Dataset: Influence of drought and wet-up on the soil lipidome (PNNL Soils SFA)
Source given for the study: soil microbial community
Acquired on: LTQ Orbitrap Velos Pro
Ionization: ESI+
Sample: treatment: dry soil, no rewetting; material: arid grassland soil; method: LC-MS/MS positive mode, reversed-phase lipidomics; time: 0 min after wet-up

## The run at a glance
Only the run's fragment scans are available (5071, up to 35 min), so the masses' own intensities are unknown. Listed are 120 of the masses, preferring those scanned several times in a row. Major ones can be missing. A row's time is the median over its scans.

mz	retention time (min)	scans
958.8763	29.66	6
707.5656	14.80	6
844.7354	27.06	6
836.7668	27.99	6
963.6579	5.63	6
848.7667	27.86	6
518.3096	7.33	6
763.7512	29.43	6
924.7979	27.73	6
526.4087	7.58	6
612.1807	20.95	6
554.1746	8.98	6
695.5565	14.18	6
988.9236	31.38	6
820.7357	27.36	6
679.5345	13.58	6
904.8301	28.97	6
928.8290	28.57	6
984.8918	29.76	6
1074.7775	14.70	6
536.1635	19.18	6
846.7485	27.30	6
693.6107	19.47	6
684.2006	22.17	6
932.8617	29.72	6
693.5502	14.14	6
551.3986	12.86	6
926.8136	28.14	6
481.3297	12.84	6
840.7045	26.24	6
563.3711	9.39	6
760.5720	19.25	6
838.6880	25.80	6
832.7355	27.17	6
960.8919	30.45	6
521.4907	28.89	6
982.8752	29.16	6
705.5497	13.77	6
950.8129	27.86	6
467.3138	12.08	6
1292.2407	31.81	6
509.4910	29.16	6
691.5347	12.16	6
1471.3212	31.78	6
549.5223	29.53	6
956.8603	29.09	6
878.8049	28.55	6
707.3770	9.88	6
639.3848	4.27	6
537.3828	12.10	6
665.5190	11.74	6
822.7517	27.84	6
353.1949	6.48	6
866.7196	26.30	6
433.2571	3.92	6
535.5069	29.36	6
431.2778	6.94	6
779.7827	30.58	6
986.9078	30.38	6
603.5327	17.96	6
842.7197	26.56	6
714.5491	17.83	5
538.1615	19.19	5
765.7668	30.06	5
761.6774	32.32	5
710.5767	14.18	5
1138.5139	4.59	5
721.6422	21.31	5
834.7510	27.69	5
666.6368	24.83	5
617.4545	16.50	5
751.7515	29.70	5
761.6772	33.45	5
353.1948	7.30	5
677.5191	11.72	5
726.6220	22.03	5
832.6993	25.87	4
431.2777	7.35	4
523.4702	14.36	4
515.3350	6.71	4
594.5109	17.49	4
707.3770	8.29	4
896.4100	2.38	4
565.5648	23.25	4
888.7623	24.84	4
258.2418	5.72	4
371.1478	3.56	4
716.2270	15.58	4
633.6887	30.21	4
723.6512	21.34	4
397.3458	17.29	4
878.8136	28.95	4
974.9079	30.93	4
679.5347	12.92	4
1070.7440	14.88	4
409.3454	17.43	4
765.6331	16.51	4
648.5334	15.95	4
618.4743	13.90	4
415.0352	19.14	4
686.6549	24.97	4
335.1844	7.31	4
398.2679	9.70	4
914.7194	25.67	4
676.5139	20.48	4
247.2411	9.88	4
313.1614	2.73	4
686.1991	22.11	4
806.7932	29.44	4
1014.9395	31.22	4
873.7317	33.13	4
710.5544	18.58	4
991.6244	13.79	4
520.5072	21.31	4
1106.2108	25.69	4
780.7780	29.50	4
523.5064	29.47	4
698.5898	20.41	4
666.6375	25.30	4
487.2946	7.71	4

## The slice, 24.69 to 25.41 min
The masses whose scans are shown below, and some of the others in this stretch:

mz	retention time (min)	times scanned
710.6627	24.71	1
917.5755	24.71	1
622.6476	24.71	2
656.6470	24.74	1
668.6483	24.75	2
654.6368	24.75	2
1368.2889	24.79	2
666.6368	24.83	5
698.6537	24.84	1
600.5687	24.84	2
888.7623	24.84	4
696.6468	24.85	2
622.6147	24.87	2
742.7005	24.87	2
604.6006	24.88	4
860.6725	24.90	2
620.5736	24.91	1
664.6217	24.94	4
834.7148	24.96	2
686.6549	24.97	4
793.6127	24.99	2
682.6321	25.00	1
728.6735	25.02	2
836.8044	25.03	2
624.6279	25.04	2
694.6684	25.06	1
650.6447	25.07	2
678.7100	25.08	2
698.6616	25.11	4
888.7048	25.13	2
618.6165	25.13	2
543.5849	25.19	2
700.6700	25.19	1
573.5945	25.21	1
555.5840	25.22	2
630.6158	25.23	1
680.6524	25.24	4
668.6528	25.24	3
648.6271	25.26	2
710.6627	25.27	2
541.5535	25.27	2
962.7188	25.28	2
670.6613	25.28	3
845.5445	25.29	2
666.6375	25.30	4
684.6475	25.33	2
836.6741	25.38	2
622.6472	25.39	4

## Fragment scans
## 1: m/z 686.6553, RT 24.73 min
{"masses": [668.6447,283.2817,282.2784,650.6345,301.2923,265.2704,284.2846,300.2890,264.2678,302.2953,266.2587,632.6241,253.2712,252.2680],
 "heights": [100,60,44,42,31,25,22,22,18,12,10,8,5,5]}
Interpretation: Tentative composition C42H86NO5+. The selected precursor is its M+2 isotope peak.

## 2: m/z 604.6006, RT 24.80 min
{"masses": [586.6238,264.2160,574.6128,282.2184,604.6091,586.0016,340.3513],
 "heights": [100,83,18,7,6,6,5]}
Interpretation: The ion is C40H78NO2+. A better scan would help confirm this. Much of the strong signal is not assigned to this ion.

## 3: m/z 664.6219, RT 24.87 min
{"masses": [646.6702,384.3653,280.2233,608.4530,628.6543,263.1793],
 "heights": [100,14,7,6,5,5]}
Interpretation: The ion is C42H82NO4+. A better scan would help confirm this. Much of the strong signal is not assigned to this ion.

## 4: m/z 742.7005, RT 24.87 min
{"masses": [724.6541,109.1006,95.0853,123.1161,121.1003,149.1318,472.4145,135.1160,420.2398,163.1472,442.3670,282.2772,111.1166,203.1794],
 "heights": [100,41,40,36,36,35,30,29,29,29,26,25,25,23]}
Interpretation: Low-mass fragments fit 163.1472 C12H19+, 149.1318 C11H17+, 135.1160 C10H15+, 123.1161 C9H15+, 121.1003 C9H13+, 111.1166 C8H15+, 109.1006 C8H13+, 95.0853 C7H11+.

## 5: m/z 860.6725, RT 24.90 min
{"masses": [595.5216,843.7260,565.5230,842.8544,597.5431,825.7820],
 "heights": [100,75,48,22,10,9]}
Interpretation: The ion is C55H90NO6+. A better scan would help confirm this.

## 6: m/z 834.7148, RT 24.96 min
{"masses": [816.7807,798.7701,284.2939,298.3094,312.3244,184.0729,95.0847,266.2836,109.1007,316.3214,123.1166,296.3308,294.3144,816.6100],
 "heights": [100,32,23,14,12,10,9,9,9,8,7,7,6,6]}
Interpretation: Low-mass fragments fit 123.1166 C9H15+, 109.1007 C8H13+, 95.0847 C7H11+.

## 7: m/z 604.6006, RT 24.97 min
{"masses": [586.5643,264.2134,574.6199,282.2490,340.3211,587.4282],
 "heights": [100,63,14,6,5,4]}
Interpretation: Probably Cer 40:1;O2, C40H79NO3, as [M+H-H2O]+. A better scan would help confirm this.
Assigned peaks:
  340.3211 C21H42NO2+
  586.5643 C40H74O2+•

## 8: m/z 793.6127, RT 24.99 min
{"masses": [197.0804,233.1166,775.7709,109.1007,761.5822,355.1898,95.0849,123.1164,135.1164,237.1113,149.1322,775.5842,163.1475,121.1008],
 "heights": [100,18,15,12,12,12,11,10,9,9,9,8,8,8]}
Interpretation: Low-mass fragments fit 163.1475 C12H19+, 149.1322 C11H17+, 135.1164 C10H15+, 123.1164 C9H15+, 121.1008 C9H13+, 109.1007 C8H13+, 95.0849 C7H11+.

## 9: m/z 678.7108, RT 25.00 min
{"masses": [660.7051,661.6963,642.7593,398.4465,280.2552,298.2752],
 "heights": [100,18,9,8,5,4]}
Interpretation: Reads as inorganic or metal-containing ion. A better scan would help confirm this.

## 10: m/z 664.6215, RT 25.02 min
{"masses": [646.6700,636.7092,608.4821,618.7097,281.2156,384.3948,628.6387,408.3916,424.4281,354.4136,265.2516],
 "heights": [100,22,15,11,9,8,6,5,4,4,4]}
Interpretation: The ion is C42H82NO4+. A better scan would help confirm this. Much of the strong signal is not assigned to this ion.

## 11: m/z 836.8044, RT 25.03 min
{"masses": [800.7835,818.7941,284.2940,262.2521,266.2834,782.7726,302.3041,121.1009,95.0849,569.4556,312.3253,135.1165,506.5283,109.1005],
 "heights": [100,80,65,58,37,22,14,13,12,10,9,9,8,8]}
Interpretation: Probably Cer 53:1;O4, C53H105NO5, as [M+H]+.
Assigned peaks:
  95.0849 C7H11+
  109.1005 C8H13+
  121.1009 C9H13+
  135.1165 C10H15+
  262.2521 C18H32N+
  266.2834 C18H36N+
  284.2940 C18H38NO+
  302.3041 C18H40NO2+
  312.3253 C20H42NO+
  506.5283 C34H68NO+
  782.7726 C53H100NO2+ (3 H2O lost)
  800.7835 C53H102NO3+ (2 H2O lost)
  818.7941 C53H104NO4+ (H2O lost)

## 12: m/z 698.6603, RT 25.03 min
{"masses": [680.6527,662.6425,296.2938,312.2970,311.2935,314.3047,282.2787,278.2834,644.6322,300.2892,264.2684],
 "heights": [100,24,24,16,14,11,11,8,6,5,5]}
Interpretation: A weak lead: Cer 43:0;O4, C43H87NO5, [M+H]+.
Assigned peaks:
  264.2684 C18H34N+
  278.2834 C19H36N+
  282.2787 C18H36NO+
  296.2938 C19H38NO+
  300.2892 C18H38NO2+
  311.2935 C20H39O2+
  314.3047 C19H40NO2+
  644.6322 C43H82NO2+ (3 H2O lost)
  662.6425 C43H84NO3+ (2 H2O lost)
  680.6527 C43H86NO4+ (H2O lost)

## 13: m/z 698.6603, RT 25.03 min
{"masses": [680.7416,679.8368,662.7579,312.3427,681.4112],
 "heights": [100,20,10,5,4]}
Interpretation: Reads as inorganic or metal-containing ion.

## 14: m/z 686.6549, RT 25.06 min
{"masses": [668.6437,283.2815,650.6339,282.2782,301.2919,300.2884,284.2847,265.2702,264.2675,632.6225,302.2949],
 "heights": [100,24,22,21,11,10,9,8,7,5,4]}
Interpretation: Tentative composition C42H86NO5+. The selected precursor is its M+2 isotope peak.

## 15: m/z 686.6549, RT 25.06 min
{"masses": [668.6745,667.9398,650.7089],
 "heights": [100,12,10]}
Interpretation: The ion is C42H86NO5+. The selected precursor is its M+2 isotope peak.

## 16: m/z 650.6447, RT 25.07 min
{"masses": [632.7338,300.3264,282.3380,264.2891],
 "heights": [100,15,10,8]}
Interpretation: The ion is C42H84NO3+. A better scan would help confirm this.

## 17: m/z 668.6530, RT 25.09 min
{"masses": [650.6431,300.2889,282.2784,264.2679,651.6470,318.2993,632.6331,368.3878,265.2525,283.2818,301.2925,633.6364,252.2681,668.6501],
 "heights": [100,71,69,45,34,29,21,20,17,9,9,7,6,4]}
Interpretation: Probably Cer 42:0;O3, C42H85NO4, as [M+H]+.
Assigned peaks:
  252.2681 C17H34N+
  264.2679 C18H34N+
  265.2525 C18H33O+
  282.2784 C18H36NO+
  300.2889 C18H38NO2+
  318.2993 C18H40NO3+
  368.3878 C24H50NO+
  632.6331 C42H82NO2+ (2 H2O lost)
  650.6431 C42H84NO3+ (H2O lost)
  668.6501 C42H86NO4+ (precursor)

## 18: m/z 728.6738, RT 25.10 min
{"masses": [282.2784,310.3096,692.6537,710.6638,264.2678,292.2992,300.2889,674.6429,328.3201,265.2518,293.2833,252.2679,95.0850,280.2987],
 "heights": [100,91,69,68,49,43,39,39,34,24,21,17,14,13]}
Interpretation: A weak lead: Cer 44:0;O5, C44H89NO6, [M+H]+.
Assigned peaks:
  95.0850 C7H11+
  252.2679 C17H34N+
  264.2678 C18H34N+
  265.2518 C18H33O+
  280.2987 C19H38N+
  282.2784 C18H36NO+
  292.2992 C20H38N+
  293.2833 C20H37O+
  300.2889 C18H38NO2+
  310.3096 C20H40NO+
  328.3201 C20H42NO2+
  674.6429 C44H84NO3+ (3 H2O lost)
  692.6537 C44H86NO4+ (2 H2O lost)
  710.6638 C44H88NO5+ (H2O lost)

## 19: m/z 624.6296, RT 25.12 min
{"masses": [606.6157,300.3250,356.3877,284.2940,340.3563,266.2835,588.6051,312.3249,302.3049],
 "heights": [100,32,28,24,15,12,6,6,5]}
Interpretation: C40H82NO3+; most likely C40H81NO3 as [M+H]+. No structure assigned. A better scan would help confirm this.
Assigned peaks:
  266.2835 C18H36N+
  284.2940 C18H38NO+
  300.3250 C19H42NO+
  302.3049 C18H40NO2+
  312.3249 C20H42NO+
  340.3563 C22H46NO+
  356.3877 C23H50NO+
  588.6051 C40H78NO+ (2 H2O lost)
  606.6157 C40H80NO2+ (H2O lost)

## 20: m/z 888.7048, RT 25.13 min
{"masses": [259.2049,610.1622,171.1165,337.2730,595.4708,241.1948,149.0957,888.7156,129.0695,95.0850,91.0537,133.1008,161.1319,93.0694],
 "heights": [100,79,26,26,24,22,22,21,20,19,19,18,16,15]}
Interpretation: C57H94NO6+; most likely C57H90O6 as [M+NH4]+. No structure assigned.
Assigned peaks:
  91.0537 C7H7+
  93.0694 C7H9+
  95.0850 C7H11+
  129.0695 C10H9+
  133.1008 C10H13+
  149.0957 C10H13O+
  161.1319 C12H17+
  171.1165 C13H15+
  241.1948 C18H25+
  259.2049 C18H27O+
  337.2730 C21H37O3+
  595.4708 C39H63O4+

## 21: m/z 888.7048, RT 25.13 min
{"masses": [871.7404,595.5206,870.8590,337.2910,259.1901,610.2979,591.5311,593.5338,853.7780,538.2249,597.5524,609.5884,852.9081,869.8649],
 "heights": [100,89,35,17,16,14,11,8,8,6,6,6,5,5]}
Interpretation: Tentative composition C57H94NO6+.

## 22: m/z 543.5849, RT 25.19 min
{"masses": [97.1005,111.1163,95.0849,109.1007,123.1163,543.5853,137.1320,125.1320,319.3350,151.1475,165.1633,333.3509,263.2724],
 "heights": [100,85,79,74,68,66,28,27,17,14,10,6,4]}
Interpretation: Tentative composition C39H75+.
Assigned peaks:
  95.0849 C7H11+
  97.1005 C7H13+
  109.1007 C8H13+
  111.1163 C8H15+
  123.1163 C9H15+
  125.1320 C9H17+
  137.1320 C10H17+
  151.1475 C11H19+
  165.1633 C12H21+
  263.2724 C19H35+
  319.3350 C23H43+
  333.3509 C24H45+
  543.5853 C39H75+ (precursor)

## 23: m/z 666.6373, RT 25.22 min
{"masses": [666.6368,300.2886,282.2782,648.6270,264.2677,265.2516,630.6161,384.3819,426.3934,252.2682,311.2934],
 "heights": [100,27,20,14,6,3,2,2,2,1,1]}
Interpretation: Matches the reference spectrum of Cer 42:1;O3: C42H83NO4, ion [M+H]+.
Assigned peaks:
  252.2682 C17H34N+
  264.2677 C18H34N+
  265.2516 C18H33O+
  282.2782 C18H36NO+
  300.2886 C18H38NO2+
  630.6161 C42H80NO2+ (2 H2O lost)
  648.6270 C42H82NO3+ (H2O lost)
  666.6368 C42H84NO4+ (precursor)

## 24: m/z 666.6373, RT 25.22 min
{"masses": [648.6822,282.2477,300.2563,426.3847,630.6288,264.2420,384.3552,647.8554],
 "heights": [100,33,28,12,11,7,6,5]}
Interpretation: Tentative composition C42H84NO4+. Much of the strong signal is not assigned to this ion.

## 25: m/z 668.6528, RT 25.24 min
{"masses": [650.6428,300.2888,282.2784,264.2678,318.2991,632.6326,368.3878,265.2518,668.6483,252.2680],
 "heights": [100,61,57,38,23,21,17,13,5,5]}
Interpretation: Probably Cer 42:0;O3, C42H85NO4, as [M+H]+.
Assigned peaks:
  252.2680 C17H34N+
  264.2678 C18H34N+
  265.2518 C18H33O+
  282.2784 C18H36NO+
  300.2888 C18H38NO2+
  318.2991 C18H40NO3+
  368.3878 C24H50NO+
  632.6326 C42H82NO2+ (2 H2O lost)
  650.6428 C42H84NO3+ (H2O lost)
  668.6483 C42H86NO4+ (precursor)

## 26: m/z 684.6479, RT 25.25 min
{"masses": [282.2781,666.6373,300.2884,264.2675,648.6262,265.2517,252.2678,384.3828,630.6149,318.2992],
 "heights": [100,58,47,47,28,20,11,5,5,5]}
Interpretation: A weak lead: Cer 42:0;O4, C42H85NO5, [M+H]+.
Assigned peaks:
  252.2678 C17H34N+
  264.2675 C18H34N+
  265.2517 C18H33O+
  282.2781 C18H36NO+
  300.2884 C18H38NO2+
  318.2992 C18H40NO3+
  384.3828 C24H50NO2+
  630.6149 C42H80NO2+ (3 H2O lost)
  648.6262 C42H82NO3+ (2 H2O lost)
  666.6373 C42H84NO4+ (H2O lost)

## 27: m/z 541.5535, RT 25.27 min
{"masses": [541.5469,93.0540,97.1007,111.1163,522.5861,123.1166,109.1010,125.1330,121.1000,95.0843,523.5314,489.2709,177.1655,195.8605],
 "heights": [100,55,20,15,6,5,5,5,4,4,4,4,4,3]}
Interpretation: A weak lead: MG O-32:0, C35H72O3, [M+H]+. A better scan would help confirm this.
Assigned peaks:
  93.0540 C3H9O3+
  95.0843 C7H11+
  97.1007 C7H13+
  109.1010 C8H13+
  111.1163 C8H15+
  121.1000 C9H13+
  123.1166 C9H15+
  125.1330 C9H17+

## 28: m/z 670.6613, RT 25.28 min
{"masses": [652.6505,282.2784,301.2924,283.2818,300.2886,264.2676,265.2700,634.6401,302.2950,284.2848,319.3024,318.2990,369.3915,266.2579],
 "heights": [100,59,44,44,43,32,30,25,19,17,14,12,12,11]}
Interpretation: Losses from the precursor: H2O to 652.6505, 2 H2O to 634.6401.

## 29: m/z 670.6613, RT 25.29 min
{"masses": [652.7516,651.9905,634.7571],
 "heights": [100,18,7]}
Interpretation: Reads as inorganic or metal-containing ion.

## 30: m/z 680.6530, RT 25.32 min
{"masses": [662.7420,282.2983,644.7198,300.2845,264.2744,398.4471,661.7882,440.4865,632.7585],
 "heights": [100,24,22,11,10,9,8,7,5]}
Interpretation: Tentative composition C43H86NO4+. Much of the strong signal is not assigned to this ion.

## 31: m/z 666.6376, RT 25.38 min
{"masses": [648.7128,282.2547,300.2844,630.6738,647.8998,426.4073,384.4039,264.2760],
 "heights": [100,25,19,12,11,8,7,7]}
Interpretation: Tentative composition C42H84NO4+. A better scan would help confirm this. Much of the strong signal is not assigned to this ion.

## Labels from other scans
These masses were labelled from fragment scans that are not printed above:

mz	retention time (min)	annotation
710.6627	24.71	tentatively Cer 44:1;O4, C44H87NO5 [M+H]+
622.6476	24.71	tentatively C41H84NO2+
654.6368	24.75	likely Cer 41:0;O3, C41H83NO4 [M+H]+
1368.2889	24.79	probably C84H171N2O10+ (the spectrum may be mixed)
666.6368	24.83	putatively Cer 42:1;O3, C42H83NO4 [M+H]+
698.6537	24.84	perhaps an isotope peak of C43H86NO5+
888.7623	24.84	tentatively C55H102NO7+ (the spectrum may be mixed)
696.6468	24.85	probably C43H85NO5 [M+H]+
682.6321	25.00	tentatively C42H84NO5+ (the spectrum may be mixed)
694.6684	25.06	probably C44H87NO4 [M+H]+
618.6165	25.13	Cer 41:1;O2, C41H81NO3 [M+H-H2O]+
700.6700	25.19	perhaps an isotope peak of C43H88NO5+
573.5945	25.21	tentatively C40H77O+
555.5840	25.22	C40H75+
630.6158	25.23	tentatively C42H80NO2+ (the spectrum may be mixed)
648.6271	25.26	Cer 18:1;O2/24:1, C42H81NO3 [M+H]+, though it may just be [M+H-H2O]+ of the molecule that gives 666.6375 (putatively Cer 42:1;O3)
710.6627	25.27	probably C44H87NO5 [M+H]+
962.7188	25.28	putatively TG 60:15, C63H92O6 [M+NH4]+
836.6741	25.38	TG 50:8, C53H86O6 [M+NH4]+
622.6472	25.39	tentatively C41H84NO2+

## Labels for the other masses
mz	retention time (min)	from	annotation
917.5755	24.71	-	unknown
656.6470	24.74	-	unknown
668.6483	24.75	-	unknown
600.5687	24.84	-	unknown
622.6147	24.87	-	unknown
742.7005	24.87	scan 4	unknown
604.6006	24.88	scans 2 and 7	likely Cer 40:1;O2, C40H79NO3 [M+H-H2O]+
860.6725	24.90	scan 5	probably C55H90NO6+
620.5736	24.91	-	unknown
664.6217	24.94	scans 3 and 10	probably C42H82NO4+ (the spectrum may be mixed)
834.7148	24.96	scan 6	unknown
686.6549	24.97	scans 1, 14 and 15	perhaps an isotope peak of C42H86NO5+
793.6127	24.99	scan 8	unknown
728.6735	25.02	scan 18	tentatively Cer 44:0;O5, C44H89NO6 [M+H]+
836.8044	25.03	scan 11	likely Cer 53:1;O4, C53H105NO5 [M+H]+
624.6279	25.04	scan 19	probably C40H81NO3 [M+H]+
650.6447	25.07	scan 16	probably C42H84NO3+
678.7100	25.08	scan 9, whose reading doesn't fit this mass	unknown
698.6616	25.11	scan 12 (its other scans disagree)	tentatively Cer 43:0;O4, C43H87NO5 [M+H]+
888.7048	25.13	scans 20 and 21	probably C57H90O6 [M+NH4]+
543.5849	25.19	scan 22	tentatively C39H75+
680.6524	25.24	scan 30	tentatively C43H86NO4+ (the spectrum may be mixed)
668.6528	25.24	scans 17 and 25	likely Cer 42:0;O3, C42H85NO4 [M+H]+
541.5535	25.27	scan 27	tentatively MG O-32:0, C35H72O3 [M+H]+
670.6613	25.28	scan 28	unknown
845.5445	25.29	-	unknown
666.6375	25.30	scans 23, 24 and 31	putatively Cer 42:1;O3, C42H83NO4 [M+H]+
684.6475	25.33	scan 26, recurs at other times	tentatively Cer 42:0;O4, C42H85NO5 [M+H]+ (perhaps background, or a peak's tail)